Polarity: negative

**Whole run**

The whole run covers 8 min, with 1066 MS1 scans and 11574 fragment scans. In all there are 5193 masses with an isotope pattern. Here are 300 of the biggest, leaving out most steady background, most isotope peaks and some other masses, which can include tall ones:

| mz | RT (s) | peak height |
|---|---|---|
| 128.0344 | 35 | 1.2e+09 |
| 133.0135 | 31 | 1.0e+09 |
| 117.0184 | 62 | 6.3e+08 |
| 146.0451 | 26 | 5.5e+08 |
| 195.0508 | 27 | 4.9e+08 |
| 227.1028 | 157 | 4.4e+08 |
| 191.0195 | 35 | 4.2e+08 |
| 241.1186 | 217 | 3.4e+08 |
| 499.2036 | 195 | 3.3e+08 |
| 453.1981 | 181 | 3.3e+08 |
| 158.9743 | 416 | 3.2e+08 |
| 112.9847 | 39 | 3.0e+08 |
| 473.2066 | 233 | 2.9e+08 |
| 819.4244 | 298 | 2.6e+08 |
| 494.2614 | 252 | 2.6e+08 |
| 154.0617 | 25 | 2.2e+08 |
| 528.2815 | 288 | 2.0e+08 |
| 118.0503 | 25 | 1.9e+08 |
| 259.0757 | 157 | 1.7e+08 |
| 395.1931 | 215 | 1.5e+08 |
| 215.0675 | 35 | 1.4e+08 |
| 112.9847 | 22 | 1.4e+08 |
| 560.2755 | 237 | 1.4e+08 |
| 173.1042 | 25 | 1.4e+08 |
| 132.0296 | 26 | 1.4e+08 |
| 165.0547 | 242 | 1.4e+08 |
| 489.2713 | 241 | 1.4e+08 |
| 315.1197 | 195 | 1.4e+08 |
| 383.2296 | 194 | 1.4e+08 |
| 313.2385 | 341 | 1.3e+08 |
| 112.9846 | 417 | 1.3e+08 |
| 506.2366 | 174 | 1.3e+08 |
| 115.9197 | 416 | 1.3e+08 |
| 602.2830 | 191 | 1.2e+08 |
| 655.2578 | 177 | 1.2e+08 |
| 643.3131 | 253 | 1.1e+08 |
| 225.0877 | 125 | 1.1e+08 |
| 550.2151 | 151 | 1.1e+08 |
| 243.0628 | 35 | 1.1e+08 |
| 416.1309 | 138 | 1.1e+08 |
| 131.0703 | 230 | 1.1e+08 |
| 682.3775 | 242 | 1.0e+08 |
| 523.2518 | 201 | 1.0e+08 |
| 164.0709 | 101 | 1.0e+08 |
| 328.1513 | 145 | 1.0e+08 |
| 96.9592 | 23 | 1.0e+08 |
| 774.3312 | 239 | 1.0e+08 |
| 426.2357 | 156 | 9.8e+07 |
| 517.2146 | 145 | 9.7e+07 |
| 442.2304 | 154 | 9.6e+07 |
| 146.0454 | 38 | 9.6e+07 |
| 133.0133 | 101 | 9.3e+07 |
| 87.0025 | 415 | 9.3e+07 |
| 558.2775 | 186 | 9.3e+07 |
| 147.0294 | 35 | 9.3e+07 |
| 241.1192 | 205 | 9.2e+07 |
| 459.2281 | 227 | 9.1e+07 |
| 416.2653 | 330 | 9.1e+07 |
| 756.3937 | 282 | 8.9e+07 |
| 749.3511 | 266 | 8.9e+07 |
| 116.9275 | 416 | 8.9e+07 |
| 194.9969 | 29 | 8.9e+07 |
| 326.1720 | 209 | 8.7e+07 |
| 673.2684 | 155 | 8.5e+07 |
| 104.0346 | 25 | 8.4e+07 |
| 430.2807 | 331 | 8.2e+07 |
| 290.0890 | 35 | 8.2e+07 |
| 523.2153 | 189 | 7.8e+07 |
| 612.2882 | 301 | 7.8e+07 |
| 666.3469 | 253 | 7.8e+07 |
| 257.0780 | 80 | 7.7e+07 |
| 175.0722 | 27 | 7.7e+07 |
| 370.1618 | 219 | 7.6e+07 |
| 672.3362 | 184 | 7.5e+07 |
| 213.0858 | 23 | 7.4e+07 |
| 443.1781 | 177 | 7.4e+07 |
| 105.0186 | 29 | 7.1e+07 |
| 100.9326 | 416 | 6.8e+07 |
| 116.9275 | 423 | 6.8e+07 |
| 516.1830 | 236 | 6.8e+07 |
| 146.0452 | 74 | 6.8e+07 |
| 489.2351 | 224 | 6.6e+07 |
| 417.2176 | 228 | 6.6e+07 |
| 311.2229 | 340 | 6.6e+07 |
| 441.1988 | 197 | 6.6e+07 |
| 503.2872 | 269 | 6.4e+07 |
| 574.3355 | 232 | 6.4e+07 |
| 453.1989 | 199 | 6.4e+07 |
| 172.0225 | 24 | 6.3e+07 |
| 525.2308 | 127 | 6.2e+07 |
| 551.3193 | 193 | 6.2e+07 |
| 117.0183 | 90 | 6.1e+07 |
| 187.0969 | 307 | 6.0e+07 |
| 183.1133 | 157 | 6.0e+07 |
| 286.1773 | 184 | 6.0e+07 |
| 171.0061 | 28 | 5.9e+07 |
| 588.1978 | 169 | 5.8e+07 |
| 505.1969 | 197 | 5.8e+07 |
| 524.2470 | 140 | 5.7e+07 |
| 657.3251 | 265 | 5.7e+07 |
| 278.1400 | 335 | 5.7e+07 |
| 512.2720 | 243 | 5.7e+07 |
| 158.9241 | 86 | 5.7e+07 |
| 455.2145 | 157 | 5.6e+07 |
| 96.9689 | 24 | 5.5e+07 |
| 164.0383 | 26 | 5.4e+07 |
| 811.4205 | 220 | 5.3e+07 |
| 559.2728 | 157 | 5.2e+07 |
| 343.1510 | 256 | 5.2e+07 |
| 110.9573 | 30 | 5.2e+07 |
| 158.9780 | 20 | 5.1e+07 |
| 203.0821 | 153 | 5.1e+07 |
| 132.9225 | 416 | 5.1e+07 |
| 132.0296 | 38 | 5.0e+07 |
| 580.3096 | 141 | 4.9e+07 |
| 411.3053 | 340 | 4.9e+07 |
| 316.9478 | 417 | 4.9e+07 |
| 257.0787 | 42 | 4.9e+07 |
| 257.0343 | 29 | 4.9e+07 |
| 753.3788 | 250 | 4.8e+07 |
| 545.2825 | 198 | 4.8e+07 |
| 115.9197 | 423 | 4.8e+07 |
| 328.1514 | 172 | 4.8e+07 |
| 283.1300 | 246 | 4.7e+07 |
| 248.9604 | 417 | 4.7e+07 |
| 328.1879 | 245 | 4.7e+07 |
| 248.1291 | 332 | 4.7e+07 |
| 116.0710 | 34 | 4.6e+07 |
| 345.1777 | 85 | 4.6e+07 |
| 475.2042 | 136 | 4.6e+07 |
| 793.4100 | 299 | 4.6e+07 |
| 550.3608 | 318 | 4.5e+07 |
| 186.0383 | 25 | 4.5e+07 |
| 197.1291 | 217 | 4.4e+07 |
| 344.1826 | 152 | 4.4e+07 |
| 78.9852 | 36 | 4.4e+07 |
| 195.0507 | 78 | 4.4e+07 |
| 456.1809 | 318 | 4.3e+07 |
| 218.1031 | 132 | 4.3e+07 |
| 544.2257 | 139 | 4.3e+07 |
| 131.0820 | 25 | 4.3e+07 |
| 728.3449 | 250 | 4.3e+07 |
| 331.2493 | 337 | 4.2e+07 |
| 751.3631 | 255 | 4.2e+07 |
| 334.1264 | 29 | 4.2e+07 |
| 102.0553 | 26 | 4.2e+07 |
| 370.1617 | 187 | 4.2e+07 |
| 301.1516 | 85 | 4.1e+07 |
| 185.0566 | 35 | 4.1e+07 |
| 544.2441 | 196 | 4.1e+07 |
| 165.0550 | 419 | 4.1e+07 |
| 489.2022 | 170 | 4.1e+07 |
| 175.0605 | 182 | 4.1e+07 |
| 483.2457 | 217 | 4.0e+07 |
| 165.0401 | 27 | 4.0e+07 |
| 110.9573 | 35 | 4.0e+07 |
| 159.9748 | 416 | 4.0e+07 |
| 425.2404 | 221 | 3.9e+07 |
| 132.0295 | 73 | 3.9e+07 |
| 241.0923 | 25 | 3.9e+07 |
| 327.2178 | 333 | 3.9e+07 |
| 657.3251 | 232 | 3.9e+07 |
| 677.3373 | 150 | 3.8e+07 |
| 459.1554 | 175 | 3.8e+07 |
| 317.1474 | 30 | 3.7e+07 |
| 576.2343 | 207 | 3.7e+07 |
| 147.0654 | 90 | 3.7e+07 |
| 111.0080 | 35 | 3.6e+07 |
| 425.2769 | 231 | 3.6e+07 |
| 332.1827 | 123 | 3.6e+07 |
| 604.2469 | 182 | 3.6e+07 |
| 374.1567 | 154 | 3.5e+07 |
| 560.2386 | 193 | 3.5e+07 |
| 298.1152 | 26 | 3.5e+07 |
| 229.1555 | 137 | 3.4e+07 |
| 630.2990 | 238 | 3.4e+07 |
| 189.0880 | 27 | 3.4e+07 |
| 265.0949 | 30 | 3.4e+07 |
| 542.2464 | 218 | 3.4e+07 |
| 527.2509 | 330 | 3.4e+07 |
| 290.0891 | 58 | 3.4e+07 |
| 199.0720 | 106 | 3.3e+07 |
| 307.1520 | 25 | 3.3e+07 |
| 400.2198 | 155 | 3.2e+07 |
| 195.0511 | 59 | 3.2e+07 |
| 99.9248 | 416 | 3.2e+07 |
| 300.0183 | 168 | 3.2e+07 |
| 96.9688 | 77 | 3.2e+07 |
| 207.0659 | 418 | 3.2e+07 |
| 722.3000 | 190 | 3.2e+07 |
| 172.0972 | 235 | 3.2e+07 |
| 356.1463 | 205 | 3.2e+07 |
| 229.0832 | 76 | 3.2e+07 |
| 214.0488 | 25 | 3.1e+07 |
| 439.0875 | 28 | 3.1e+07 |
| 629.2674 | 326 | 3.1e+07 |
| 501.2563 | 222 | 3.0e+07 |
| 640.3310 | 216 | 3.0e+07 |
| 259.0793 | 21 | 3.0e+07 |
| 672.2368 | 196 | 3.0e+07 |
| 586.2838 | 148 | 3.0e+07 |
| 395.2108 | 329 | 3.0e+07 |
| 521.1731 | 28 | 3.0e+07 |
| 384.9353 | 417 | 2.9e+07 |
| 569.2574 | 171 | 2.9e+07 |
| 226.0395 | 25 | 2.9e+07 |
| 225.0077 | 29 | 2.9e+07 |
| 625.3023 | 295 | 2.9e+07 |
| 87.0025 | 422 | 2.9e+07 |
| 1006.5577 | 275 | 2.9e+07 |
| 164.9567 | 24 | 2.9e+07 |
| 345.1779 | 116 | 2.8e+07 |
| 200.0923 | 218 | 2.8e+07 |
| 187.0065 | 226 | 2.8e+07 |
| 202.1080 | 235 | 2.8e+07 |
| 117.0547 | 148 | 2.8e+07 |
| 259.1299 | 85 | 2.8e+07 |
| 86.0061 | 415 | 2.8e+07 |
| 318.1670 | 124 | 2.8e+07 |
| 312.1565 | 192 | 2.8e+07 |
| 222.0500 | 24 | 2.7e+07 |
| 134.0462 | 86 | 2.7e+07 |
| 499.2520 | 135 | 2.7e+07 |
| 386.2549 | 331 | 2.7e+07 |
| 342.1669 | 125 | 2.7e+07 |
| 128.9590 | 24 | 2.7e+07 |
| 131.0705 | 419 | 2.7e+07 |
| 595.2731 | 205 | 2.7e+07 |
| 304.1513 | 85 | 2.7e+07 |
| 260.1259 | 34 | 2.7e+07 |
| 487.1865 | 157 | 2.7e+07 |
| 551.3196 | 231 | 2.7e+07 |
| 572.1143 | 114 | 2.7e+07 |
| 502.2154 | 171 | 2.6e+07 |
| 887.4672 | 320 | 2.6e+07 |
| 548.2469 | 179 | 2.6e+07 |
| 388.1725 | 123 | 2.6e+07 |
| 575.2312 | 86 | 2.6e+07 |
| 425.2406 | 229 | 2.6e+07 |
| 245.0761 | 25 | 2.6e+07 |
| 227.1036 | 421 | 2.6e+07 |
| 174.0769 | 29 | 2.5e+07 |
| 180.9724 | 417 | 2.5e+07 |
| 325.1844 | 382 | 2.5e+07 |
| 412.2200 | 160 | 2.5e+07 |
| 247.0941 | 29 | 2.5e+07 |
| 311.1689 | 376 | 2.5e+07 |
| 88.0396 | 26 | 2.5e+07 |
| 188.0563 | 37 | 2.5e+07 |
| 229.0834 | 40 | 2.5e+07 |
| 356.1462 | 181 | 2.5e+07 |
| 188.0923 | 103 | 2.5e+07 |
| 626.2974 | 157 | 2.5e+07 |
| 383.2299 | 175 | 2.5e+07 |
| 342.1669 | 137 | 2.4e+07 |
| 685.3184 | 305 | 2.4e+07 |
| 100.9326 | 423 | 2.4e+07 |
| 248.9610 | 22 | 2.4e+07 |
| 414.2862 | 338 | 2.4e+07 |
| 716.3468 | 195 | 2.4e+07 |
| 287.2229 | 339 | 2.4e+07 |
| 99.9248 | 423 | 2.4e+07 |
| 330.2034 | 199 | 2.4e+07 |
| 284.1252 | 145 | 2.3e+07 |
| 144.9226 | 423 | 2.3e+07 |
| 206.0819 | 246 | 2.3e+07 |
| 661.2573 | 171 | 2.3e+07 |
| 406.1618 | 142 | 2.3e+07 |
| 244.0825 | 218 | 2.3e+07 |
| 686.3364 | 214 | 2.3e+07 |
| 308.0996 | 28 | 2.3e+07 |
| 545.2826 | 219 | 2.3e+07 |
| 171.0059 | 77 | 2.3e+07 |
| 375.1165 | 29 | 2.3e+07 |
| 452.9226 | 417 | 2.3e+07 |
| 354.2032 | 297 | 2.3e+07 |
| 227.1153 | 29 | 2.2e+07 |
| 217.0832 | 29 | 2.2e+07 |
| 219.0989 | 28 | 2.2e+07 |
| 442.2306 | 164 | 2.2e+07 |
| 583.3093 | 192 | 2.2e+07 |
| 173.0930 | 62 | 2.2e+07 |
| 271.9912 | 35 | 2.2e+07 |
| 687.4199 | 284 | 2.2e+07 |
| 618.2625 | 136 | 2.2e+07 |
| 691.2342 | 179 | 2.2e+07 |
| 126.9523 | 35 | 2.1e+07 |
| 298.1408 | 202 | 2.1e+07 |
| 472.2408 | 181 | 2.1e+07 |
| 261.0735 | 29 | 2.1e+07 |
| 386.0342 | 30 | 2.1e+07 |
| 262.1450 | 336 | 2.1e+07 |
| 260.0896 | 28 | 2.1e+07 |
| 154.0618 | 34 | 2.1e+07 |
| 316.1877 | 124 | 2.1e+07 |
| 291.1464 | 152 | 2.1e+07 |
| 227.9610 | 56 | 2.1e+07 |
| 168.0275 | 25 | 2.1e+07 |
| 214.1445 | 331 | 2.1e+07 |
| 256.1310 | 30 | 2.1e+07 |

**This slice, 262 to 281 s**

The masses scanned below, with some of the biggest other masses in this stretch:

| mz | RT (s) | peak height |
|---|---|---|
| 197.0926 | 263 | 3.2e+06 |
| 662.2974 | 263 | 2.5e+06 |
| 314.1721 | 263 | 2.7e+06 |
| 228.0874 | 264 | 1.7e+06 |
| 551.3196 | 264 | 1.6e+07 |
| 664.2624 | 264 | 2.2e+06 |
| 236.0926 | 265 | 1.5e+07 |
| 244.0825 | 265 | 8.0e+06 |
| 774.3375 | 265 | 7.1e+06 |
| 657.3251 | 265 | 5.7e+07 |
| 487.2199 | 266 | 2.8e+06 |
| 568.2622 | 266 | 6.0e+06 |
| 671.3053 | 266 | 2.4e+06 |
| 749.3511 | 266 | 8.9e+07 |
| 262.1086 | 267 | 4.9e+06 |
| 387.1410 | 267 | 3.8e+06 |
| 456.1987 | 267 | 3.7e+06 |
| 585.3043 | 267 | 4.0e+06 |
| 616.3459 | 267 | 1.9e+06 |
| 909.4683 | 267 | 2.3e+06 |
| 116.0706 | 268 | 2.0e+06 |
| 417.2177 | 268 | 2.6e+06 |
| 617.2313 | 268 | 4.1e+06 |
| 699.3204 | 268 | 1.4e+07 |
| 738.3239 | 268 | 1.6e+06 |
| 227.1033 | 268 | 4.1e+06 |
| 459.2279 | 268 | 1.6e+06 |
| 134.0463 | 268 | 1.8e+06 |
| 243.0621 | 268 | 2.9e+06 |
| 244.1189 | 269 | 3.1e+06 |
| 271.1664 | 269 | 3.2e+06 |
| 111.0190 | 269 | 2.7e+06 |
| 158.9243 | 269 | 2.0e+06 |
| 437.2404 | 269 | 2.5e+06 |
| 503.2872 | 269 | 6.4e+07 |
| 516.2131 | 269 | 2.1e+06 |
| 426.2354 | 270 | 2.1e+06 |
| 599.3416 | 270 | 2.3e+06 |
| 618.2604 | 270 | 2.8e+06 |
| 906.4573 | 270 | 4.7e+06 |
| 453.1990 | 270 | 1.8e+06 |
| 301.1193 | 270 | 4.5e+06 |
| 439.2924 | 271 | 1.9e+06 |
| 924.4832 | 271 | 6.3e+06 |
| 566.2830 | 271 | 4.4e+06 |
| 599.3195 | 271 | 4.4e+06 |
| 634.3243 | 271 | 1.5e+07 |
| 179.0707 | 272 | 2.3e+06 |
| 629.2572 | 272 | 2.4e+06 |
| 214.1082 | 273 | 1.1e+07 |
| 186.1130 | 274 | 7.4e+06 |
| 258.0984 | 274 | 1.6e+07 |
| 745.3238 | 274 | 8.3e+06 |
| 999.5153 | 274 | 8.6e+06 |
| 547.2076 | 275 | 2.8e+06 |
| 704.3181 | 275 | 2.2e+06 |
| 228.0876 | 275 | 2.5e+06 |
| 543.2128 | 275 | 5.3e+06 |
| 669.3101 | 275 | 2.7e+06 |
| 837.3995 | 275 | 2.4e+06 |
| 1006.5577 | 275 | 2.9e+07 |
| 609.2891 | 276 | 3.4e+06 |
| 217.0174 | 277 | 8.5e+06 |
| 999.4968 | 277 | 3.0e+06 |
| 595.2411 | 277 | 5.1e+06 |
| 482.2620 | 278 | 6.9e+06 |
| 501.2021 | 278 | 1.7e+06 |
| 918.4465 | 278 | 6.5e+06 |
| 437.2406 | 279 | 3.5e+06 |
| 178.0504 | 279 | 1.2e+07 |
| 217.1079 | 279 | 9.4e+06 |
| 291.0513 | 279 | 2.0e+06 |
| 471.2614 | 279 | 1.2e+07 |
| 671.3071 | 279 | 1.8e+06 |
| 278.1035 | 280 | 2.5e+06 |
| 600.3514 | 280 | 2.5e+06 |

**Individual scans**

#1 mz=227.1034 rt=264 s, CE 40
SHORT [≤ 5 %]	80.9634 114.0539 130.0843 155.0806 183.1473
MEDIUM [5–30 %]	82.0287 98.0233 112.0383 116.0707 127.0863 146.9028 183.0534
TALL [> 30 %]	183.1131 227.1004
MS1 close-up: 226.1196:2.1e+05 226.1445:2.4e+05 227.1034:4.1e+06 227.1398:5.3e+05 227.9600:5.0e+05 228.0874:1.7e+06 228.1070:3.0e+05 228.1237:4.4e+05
Likely Pyroglutamylvaline, CC(C)C(NC(=O)C1CCC(=O)N1)C(=O)O or a close isomer (C10H16N2O4, [M-H]-). Likely class: Carboxylic acids and derivatives.
Peak formulas, by exact mass:
82.0287 C4H4NO-
98.0233 C4H4NO2-
112.0383 C5H6NO2-
114.0539 C5H8NO2-
116.0707 C5H10NO2-
127.0863 C6H11N2O-
183.1131 C9H15N2O2-
227.1004 precursor

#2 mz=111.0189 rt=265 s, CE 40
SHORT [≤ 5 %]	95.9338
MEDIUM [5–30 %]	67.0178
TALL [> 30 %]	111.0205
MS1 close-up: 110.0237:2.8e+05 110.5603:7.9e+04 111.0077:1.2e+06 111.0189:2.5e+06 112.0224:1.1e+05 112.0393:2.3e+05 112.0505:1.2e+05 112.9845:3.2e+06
The ion is C4H3N2O2-. This scan alone may not settle the call.

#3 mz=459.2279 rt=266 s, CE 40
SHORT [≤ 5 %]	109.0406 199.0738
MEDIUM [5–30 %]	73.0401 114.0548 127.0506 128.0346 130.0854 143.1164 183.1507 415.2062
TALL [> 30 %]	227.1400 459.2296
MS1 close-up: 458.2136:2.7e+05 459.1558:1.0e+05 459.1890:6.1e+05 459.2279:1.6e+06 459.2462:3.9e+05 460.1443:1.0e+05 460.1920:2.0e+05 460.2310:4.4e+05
Small ions: 128.0346 C5H6NO3-, 114.0548 C5H8NO2-, 73.0401 C2H5N2O-. No formula scored well. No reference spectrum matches.

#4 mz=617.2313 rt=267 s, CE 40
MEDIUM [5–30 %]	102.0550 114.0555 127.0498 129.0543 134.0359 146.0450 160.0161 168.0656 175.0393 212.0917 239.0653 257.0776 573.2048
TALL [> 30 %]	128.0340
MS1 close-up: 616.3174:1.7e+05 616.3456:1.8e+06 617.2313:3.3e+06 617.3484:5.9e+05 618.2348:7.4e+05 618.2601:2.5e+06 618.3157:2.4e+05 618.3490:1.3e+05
Small ions: 128.0340 C5H6NO3-, 114.0555 C5H8NO2-, 102.0550 C4H8NO2-. Tentative formulas, best first: C23H42N2O15P- 0.19. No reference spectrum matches.

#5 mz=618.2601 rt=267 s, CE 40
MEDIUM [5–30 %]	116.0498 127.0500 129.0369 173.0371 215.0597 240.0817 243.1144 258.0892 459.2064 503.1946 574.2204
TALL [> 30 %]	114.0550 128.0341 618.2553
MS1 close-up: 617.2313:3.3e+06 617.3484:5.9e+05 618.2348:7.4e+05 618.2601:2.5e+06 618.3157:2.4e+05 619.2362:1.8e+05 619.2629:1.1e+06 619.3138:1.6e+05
Small ions: 128.0341 C5H6NO3-, 116.0498 C8H6N-, 114.0550 C5H8NO2-. No formula scored well. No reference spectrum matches.

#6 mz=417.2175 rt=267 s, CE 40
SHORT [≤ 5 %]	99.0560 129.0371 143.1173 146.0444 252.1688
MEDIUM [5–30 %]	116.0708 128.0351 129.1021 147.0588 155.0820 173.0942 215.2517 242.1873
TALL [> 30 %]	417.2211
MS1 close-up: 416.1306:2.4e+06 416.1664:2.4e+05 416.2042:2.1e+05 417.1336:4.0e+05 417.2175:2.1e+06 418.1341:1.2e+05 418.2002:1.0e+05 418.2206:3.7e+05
Small ions: 116.0708 C5H10NO2-, 99.0560 C4H7N2O-. No formula scored well. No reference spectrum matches.

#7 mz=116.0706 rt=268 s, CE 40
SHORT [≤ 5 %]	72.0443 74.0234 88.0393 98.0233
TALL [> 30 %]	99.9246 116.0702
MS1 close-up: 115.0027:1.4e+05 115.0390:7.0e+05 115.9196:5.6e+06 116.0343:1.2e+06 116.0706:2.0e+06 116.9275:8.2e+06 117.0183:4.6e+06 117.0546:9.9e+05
C5H10NO2-; most likely C5H11NO2 as [M-H]-. No structure assigned. The spectrum may be mixed.

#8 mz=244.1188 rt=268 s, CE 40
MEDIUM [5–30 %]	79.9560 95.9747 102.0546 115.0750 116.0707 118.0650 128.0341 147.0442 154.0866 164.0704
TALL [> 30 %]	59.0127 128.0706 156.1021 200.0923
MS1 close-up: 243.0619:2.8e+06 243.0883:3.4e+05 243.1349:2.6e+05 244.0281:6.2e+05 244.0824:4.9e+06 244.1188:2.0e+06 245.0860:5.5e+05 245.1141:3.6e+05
Ion formula probably C11H18NO5-. The spectrum may be mixed.
Peak formulas, by exact mass:
59.0127 C2H3O2-
102.0546 C4H8NO2-
115.0750 C6H11O2-
116.0707 C5H10NO2-
118.0650 C8H8N-
128.0341 C5H6NO3-
128.0706 C6H10NO2-
147.0442 C9H7O2-
154.0866 C8H12NO2-
156.1021 C8H14NO2-
164.0704 C9H10NO2-
200.0923 C9H14NO4-

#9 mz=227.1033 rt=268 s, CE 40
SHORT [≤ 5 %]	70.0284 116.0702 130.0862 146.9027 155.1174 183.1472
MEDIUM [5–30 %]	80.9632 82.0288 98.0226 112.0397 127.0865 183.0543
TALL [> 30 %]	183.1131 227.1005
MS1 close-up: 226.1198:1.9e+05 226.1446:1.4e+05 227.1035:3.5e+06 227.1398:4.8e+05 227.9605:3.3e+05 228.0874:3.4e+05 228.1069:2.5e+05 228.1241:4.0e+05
Likely Pyroglutamylvaline, CC(C)C(NC(=O)C1CCC(=O)N1)C(=O)O or a close isomer (C10H16N2O4, [M-H]-). Likely class: Carboxylic acids and derivatives.
Peak formulas, by exact mass:
70.0284 C3H4NO-
82.0288 C4H4NO-
98.0226 C4H4NO2-
112.0397 C5H6NO2-
116.0702 C5H10NO2-
127.0865 C6H11N2O-
130.0862 C6H12NO2-
155.1174 C8H15N2O-
183.1131 C9H15N2O2-
227.1005 precursor

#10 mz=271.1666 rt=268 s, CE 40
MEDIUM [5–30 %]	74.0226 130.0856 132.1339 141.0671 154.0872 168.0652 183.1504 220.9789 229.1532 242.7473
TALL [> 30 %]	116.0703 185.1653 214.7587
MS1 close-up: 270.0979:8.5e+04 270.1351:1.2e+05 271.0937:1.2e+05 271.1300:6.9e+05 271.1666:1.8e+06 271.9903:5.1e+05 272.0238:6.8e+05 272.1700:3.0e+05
Neutral losses: C2H2O to 229.1532, C3H2O3 to 185.1653. Small ions: 154.0872 C8H12NO2-, 116.0703 C5H10NO2-. No formula scored well. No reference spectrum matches.

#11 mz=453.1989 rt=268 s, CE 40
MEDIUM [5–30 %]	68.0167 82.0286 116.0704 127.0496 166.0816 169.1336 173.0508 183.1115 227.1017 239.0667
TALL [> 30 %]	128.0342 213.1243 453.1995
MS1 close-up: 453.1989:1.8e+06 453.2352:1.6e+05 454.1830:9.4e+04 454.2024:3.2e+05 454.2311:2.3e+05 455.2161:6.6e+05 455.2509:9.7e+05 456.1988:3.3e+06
Reads as magnesium adduct ion (MgC18H36NO8Cl-).

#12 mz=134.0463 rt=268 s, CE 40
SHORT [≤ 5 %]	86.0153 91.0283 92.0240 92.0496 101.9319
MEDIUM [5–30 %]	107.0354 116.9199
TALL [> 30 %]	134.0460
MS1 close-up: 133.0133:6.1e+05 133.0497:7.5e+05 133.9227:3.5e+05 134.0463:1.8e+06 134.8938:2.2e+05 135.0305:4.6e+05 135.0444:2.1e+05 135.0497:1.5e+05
The ion is C5H4N5-. Likely class: Imidazopyrimidines.
Peak formulas, by exact mass:
92.0240 C4H2N3-
107.0354 C4H3N4-
134.0460 precursor

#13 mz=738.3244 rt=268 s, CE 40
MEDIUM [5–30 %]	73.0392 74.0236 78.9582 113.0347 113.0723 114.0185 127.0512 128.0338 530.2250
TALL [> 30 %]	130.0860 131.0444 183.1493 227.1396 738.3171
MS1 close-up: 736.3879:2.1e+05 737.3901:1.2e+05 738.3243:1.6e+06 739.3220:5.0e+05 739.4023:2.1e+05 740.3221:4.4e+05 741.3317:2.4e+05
Small ions: 114.0185 C4H4NO3-, 113.0723 C5H9N2O-, 74.0236 C2H4NO2-, 73.0392 C2H5N2O-. No formula scored well. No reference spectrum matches.

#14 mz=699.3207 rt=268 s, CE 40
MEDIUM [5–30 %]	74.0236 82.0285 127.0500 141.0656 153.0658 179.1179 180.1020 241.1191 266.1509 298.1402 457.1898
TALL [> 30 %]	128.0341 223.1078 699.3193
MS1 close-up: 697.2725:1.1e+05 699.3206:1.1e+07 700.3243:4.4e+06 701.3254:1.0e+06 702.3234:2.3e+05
Small ions: 128.0341 C5H6NO3-, 74.0236 C2H4NO2-. No formula scored well. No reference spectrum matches.

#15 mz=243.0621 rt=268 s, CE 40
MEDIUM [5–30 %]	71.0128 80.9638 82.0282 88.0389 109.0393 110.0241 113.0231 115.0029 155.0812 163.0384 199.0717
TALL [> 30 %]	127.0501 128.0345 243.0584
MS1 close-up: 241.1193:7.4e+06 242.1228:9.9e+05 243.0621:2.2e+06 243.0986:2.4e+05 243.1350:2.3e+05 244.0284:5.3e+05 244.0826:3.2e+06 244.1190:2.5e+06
The ion is C9H11N2O6-.
Peak formulas, by exact mass:
71.0128 C3H3O2-
82.0282 C4H4NO-
88.0389 C3H6NO2-
109.0393 C5H5N2O-
110.0241 C5H4NO2-
113.0231 C5H5O3-
115.0029 C4H3O4-
127.0501 C5H7N2O2-
128.0345 C5H6NO3-
155.0812 C7H11N2O2-
199.0717 C8H11N2O4-
243.0584 precursor

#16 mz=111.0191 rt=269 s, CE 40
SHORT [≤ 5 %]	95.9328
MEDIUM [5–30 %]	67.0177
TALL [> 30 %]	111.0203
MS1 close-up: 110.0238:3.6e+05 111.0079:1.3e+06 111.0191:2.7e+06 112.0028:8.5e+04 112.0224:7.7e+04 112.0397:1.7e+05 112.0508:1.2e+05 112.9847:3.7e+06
The ion is C4H3N2O2-. This scan alone may not settle the call.

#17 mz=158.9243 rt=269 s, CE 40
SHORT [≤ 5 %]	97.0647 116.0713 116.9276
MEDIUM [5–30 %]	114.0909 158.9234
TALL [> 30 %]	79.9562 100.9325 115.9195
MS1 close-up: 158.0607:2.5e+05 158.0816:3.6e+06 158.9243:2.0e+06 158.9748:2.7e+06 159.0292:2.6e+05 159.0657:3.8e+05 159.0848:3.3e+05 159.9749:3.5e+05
Reads as inorganic or metal-containing ion. The spectrum may be mixed.

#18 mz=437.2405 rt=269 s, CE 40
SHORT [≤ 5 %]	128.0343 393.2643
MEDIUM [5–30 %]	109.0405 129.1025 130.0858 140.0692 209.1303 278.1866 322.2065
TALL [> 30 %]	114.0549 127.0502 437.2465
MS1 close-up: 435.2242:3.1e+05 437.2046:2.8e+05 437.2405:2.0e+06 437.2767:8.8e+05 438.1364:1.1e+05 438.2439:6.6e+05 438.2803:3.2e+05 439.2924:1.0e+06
Small ions: 114.0549 C5H8NO2-. Tentative formulas, best first: C21H33N4O6- 0.20. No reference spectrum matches.

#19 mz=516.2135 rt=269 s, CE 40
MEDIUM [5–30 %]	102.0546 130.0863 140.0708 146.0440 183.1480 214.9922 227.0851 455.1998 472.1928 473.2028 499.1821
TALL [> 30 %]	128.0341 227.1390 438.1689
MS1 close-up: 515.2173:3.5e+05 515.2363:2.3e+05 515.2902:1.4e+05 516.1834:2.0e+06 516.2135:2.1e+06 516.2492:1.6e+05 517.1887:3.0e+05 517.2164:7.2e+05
Ion formula probably C29H30N3O6-. The spectrum may be mixed.
Peak formulas, by exact mass:
102.0546 C4H8NO2-
128.0341 C5H6NO3-
130.0863 C6H12NO2-
140.0708 C7H10NO2-
146.0440 C5H8NO4-
183.1480 C10H19N2O-
227.0851 C18H11-
227.1390 C11H19N2O3-
438.1689 C28H24NO4-
473.2028 C28H29N2O5-
499.1821 C29H27N2O6-

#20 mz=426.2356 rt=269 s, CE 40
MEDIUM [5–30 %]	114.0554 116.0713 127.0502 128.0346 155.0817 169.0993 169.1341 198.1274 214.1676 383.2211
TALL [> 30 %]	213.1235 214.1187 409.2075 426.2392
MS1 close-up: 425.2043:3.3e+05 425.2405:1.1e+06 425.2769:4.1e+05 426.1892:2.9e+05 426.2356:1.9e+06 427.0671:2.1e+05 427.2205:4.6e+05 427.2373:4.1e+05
Neutral losses: NH3 to 409.2075. Small ions: 169.1341 C9H17N2O-, 128.0346 C5H6NO3-, 116.0713 C5H10NO2-, 114.0554 C5H8NO2-. Tentative formulas, best first: C19H32N5O6- 0.35; C24H32N3O4- 0.27. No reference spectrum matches.

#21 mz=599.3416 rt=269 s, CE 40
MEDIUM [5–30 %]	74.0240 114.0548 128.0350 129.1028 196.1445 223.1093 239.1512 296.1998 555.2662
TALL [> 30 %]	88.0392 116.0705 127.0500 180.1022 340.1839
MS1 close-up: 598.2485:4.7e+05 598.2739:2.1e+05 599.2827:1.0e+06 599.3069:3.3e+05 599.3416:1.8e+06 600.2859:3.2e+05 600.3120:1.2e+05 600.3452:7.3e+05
Small ions: 116.0705 C5H10NO2-, 114.0548 C5H8NO2-, 88.0392 C3H6NO2-, 74.0240 C2H4NO2-. No formula scored well. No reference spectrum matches.

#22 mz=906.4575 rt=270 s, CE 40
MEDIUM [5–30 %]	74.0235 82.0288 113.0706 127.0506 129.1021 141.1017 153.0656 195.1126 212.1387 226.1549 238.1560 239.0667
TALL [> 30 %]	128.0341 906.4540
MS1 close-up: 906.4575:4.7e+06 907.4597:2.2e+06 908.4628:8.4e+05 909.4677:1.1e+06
Small ions: 128.0341 C5H6NO3-, 82.0288 C4H4NO-, 74.0235 C2H4NO2-. No formula scored well. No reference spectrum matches.

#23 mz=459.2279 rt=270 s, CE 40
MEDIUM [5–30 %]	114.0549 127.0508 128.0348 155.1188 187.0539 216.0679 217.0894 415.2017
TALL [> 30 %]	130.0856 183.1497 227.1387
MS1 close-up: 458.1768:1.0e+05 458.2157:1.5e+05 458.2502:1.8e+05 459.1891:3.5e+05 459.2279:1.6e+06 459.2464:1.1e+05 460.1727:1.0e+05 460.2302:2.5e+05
Small ions: 155.1188 C8H15N2O-, 114.0549 C5H8NO2-. Tentative formulas, best first: C28H31N2O4- 0.46. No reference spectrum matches.

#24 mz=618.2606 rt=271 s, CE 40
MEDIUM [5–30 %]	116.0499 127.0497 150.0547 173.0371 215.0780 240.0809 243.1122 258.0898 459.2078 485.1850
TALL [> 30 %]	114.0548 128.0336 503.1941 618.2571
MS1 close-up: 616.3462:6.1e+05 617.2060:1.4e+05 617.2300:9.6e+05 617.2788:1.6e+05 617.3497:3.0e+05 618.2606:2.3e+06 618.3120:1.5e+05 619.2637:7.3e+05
Small ions: 116.0499 C8H6N-, 114.0548 C5H8NO2-. Tentative formulas, best first: C37H36N3O6- 0.08. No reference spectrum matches.

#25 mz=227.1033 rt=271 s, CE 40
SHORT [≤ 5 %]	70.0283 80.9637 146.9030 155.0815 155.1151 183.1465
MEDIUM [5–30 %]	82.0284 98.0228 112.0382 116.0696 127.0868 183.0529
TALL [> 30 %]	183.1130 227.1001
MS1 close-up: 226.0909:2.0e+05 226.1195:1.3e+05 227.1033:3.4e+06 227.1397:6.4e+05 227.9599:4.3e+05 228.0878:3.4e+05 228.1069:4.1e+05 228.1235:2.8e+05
Likely Pyroglutamylvaline, CC(C)C(NC(=O)C1CCC(=O)N1)C(=O)O or a close isomer (C10H16N2O4, [M-H]-). Likely class: Carboxylic acids and derivatives.
Peak formulas, by exact mass:
82.0284 C4H4NO-
98.0228 C4H4NO2-
112.0382 C5H6NO2-
116.0696 C5H10NO2-
127.0868 C6H11N2O-
155.0815 C7H11N2O2-
183.1130 C9H15N2O2-
227.1001 precursor

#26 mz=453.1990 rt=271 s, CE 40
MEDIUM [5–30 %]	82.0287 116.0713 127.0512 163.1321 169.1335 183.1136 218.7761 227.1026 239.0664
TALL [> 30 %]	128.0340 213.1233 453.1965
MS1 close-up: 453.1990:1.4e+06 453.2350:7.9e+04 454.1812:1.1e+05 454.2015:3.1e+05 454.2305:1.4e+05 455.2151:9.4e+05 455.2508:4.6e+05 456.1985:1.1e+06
Reads as magnesium adduct ion (MgC18H36NO8Cl-).

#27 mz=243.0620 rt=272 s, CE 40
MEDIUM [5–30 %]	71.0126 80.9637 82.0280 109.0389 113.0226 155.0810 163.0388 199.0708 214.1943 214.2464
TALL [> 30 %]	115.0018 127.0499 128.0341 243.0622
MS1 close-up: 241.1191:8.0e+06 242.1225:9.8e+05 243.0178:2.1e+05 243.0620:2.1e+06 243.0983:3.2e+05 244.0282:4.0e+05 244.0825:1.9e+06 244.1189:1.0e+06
Tentatively PyroGlu-Asp, O=C(O)CC(NC(=O)C1CCC(=O)N1)C(=O)O or a related isomer (C9H12N2O6, [M-H]-). Likely class: Peptidomimetics.
Peak formulas, by exact mass:
71.0126 C3H3O2-
82.0280 C4H4NO-
109.0389 C5H5N2O-
113.0226 C5H5O3-
115.0018 C4H3O4-
127.0499 C5H7N2O2-
128.0341 C5H6NO3-
155.0810 C7H11N2O2-
199.0708 C8H11N2O4-
243.0622 precursor

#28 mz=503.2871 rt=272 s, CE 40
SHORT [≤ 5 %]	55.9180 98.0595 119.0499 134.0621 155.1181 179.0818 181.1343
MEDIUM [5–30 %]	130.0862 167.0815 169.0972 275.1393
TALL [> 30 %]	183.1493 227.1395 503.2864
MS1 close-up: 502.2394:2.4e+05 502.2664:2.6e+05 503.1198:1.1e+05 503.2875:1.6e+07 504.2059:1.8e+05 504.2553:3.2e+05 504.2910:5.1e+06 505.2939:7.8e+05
C26H39N4O6-; most likely C26H40N4O6 as [M-H]-. No structure assigned.
Peak formulas, by exact mass:
98.0595 C5H8NO-
119.0499 C8H7O-
130.0862 C6H12NO2-
155.1181 C8H15N2O-
167.0815 C8H11N2O2-
169.0972 C8H13N2O2-
179.0818 C9H11N2O2-
181.1343 C10H17N2O-
183.1493 C10H19N2O-
227.1395 C11H19N2O3-
275.1393 C15H19N2O3-
503.2864 precursor

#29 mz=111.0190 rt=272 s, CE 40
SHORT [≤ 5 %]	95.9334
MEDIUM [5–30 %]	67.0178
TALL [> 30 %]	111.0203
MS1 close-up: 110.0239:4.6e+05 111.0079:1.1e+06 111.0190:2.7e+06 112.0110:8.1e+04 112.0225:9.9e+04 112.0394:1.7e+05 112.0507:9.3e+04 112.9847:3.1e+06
The ion is C4H3N2O2-. This scan alone may not settle the call.

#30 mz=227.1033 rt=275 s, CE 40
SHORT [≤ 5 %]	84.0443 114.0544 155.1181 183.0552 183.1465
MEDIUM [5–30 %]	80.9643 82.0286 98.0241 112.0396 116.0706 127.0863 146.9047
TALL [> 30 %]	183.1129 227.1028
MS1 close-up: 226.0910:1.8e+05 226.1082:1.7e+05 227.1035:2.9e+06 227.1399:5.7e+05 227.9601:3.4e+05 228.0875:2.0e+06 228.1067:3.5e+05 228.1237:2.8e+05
The ion is C10H15N2O4-. Likely class: Carboxylic acids and derivatives.
Peak formulas, by exact mass:
82.0286 C4H4NO-
84.0443 C4H6NO-
98.0241 C4H4NO2-
112.0396 C5H6NO2-
114.0544 C5H8NO2-
116.0706 C5H10NO2-
127.0863 C6H11N2O-
155.1181 C8H15N2O-
183.1129 C9H15N2O2-
227.1028 precursor

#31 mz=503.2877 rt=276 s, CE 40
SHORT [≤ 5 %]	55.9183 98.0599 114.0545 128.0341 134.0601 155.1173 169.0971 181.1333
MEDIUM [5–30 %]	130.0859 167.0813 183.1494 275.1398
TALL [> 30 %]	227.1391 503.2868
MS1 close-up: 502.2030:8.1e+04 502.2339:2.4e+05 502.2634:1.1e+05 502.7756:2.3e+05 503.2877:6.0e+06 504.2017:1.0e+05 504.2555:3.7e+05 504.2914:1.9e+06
C26H39N4O6-; most likely C26H40N4O6 as [M-H]-. No structure assigned.
Peak formulas, by exact mass:
98.0599 C5H8NO-
114.0545 C5H8NO2-
128.0341 C5H6NO3-
130.0859 C6H12NO2-
134.0601 C8H8NO-
155.1173 C8H15N2O-
167.0813 C8H11N2O2-
169.0971 C8H13N2O2-
181.1333 C10H17N2O-
183.1494 C10H19N2O-
227.1391 C11H19N2O3-
503.2868 precursor

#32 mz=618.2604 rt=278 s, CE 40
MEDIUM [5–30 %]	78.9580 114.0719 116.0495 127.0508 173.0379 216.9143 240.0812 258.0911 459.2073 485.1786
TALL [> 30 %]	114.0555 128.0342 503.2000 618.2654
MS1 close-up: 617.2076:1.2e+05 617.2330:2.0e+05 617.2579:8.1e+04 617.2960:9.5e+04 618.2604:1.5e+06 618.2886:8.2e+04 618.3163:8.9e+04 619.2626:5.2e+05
Small ions: 128.0342 C5H6NO3-, 116.0495 C8H6N-, 114.0555 C5H8NO2-. No formula scored well. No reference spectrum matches.

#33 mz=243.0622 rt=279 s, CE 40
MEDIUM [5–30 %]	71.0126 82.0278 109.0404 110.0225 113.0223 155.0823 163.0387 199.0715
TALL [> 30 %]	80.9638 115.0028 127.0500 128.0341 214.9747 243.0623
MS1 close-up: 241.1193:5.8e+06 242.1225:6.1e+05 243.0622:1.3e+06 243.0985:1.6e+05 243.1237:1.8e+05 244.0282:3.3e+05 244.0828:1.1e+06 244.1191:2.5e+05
Tentatively PyroGlu-Asp, O=C(O)CC(NC(=O)C1CCC(=O)N1)C(=O)O or a related isomer (C9H12N2O6, [M-H]-). Likely class: Peptidomimetics.
Peak formulas, by exact mass:
71.0126 C3H3O2-
82.0278 C4H4NO-
109.0404 C5H5N2O-
110.0225 C5H4NO2-
113.0223 C5H5O3-
115.0028 C4H3O4-
127.0500 C5H7N2O2-
128.0341 C5H6NO3-
155.0823 C7H11N2O2-
199.0715 C8H11N2O4-
243.0623 precursor

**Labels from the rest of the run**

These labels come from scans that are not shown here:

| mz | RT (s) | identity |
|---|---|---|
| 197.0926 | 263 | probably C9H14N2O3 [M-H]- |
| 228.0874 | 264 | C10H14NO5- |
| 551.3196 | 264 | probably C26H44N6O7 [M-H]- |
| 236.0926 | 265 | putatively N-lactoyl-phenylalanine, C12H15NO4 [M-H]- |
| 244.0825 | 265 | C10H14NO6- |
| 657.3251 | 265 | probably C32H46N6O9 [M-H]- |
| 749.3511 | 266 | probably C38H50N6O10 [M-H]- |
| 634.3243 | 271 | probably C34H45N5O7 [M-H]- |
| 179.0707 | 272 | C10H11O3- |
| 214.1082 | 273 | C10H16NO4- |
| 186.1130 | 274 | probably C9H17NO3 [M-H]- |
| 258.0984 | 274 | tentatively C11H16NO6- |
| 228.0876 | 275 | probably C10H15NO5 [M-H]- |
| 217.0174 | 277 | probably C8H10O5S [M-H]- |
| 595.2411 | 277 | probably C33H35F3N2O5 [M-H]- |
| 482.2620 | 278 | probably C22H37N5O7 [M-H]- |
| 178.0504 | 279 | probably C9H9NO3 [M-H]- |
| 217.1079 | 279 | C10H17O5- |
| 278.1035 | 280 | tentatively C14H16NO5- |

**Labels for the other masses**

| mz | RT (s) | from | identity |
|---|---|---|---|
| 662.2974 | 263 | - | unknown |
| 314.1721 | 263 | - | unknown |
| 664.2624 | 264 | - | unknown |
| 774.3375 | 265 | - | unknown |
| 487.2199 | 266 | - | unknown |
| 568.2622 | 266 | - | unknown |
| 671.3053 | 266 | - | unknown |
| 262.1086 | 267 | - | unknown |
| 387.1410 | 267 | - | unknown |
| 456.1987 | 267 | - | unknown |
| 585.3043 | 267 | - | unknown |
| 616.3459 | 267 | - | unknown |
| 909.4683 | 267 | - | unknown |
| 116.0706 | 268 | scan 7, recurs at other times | probably C5H11NO2 [M-H]- (the spectrum may be mixed) (perhaps background, or a peak's tail) |
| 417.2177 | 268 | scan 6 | unknown |
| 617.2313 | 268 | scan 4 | unknown |
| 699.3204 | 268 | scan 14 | unknown |
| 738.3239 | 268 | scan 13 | unknown |
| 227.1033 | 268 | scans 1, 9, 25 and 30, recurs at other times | likely Pyroglutamylvaline or an isomer, C10H16N2O4 [M-H]- (perhaps background, or a peak's tail) |
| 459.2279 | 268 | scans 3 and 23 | unknown |
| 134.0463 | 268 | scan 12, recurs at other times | C5H4N5- (perhaps background, or a peak's tail) |
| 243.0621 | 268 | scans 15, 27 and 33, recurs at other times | tentatively PyroGlu-Asp or an isomer, C9H12N2O6 [M-H]- (perhaps background, or a peak's tail) |
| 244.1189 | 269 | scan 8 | tentatively C11H18NO5- (the spectrum may be mixed) |
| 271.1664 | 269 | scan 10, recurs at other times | unknown (perhaps background, or a peak's tail) |
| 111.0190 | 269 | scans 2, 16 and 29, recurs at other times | probably C4H3N2O2- (perhaps background, or a peak's tail) |
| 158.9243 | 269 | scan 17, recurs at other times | probably an inorganic or metal-containing ion (perhaps background, or a peak's tail) |
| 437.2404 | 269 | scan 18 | unknown |
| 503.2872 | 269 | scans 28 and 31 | probably C26H40N4O6 [M-H]- |
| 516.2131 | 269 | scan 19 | tentatively C29H30N3O6- (the spectrum may be mixed) |
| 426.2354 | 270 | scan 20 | unknown |
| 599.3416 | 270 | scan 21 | unknown |
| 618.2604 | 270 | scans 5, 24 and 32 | unknown |
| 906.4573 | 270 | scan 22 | unknown |
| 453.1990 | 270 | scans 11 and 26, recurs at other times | probably a magnesium adduct ion (perhaps background, or a peak's tail) |
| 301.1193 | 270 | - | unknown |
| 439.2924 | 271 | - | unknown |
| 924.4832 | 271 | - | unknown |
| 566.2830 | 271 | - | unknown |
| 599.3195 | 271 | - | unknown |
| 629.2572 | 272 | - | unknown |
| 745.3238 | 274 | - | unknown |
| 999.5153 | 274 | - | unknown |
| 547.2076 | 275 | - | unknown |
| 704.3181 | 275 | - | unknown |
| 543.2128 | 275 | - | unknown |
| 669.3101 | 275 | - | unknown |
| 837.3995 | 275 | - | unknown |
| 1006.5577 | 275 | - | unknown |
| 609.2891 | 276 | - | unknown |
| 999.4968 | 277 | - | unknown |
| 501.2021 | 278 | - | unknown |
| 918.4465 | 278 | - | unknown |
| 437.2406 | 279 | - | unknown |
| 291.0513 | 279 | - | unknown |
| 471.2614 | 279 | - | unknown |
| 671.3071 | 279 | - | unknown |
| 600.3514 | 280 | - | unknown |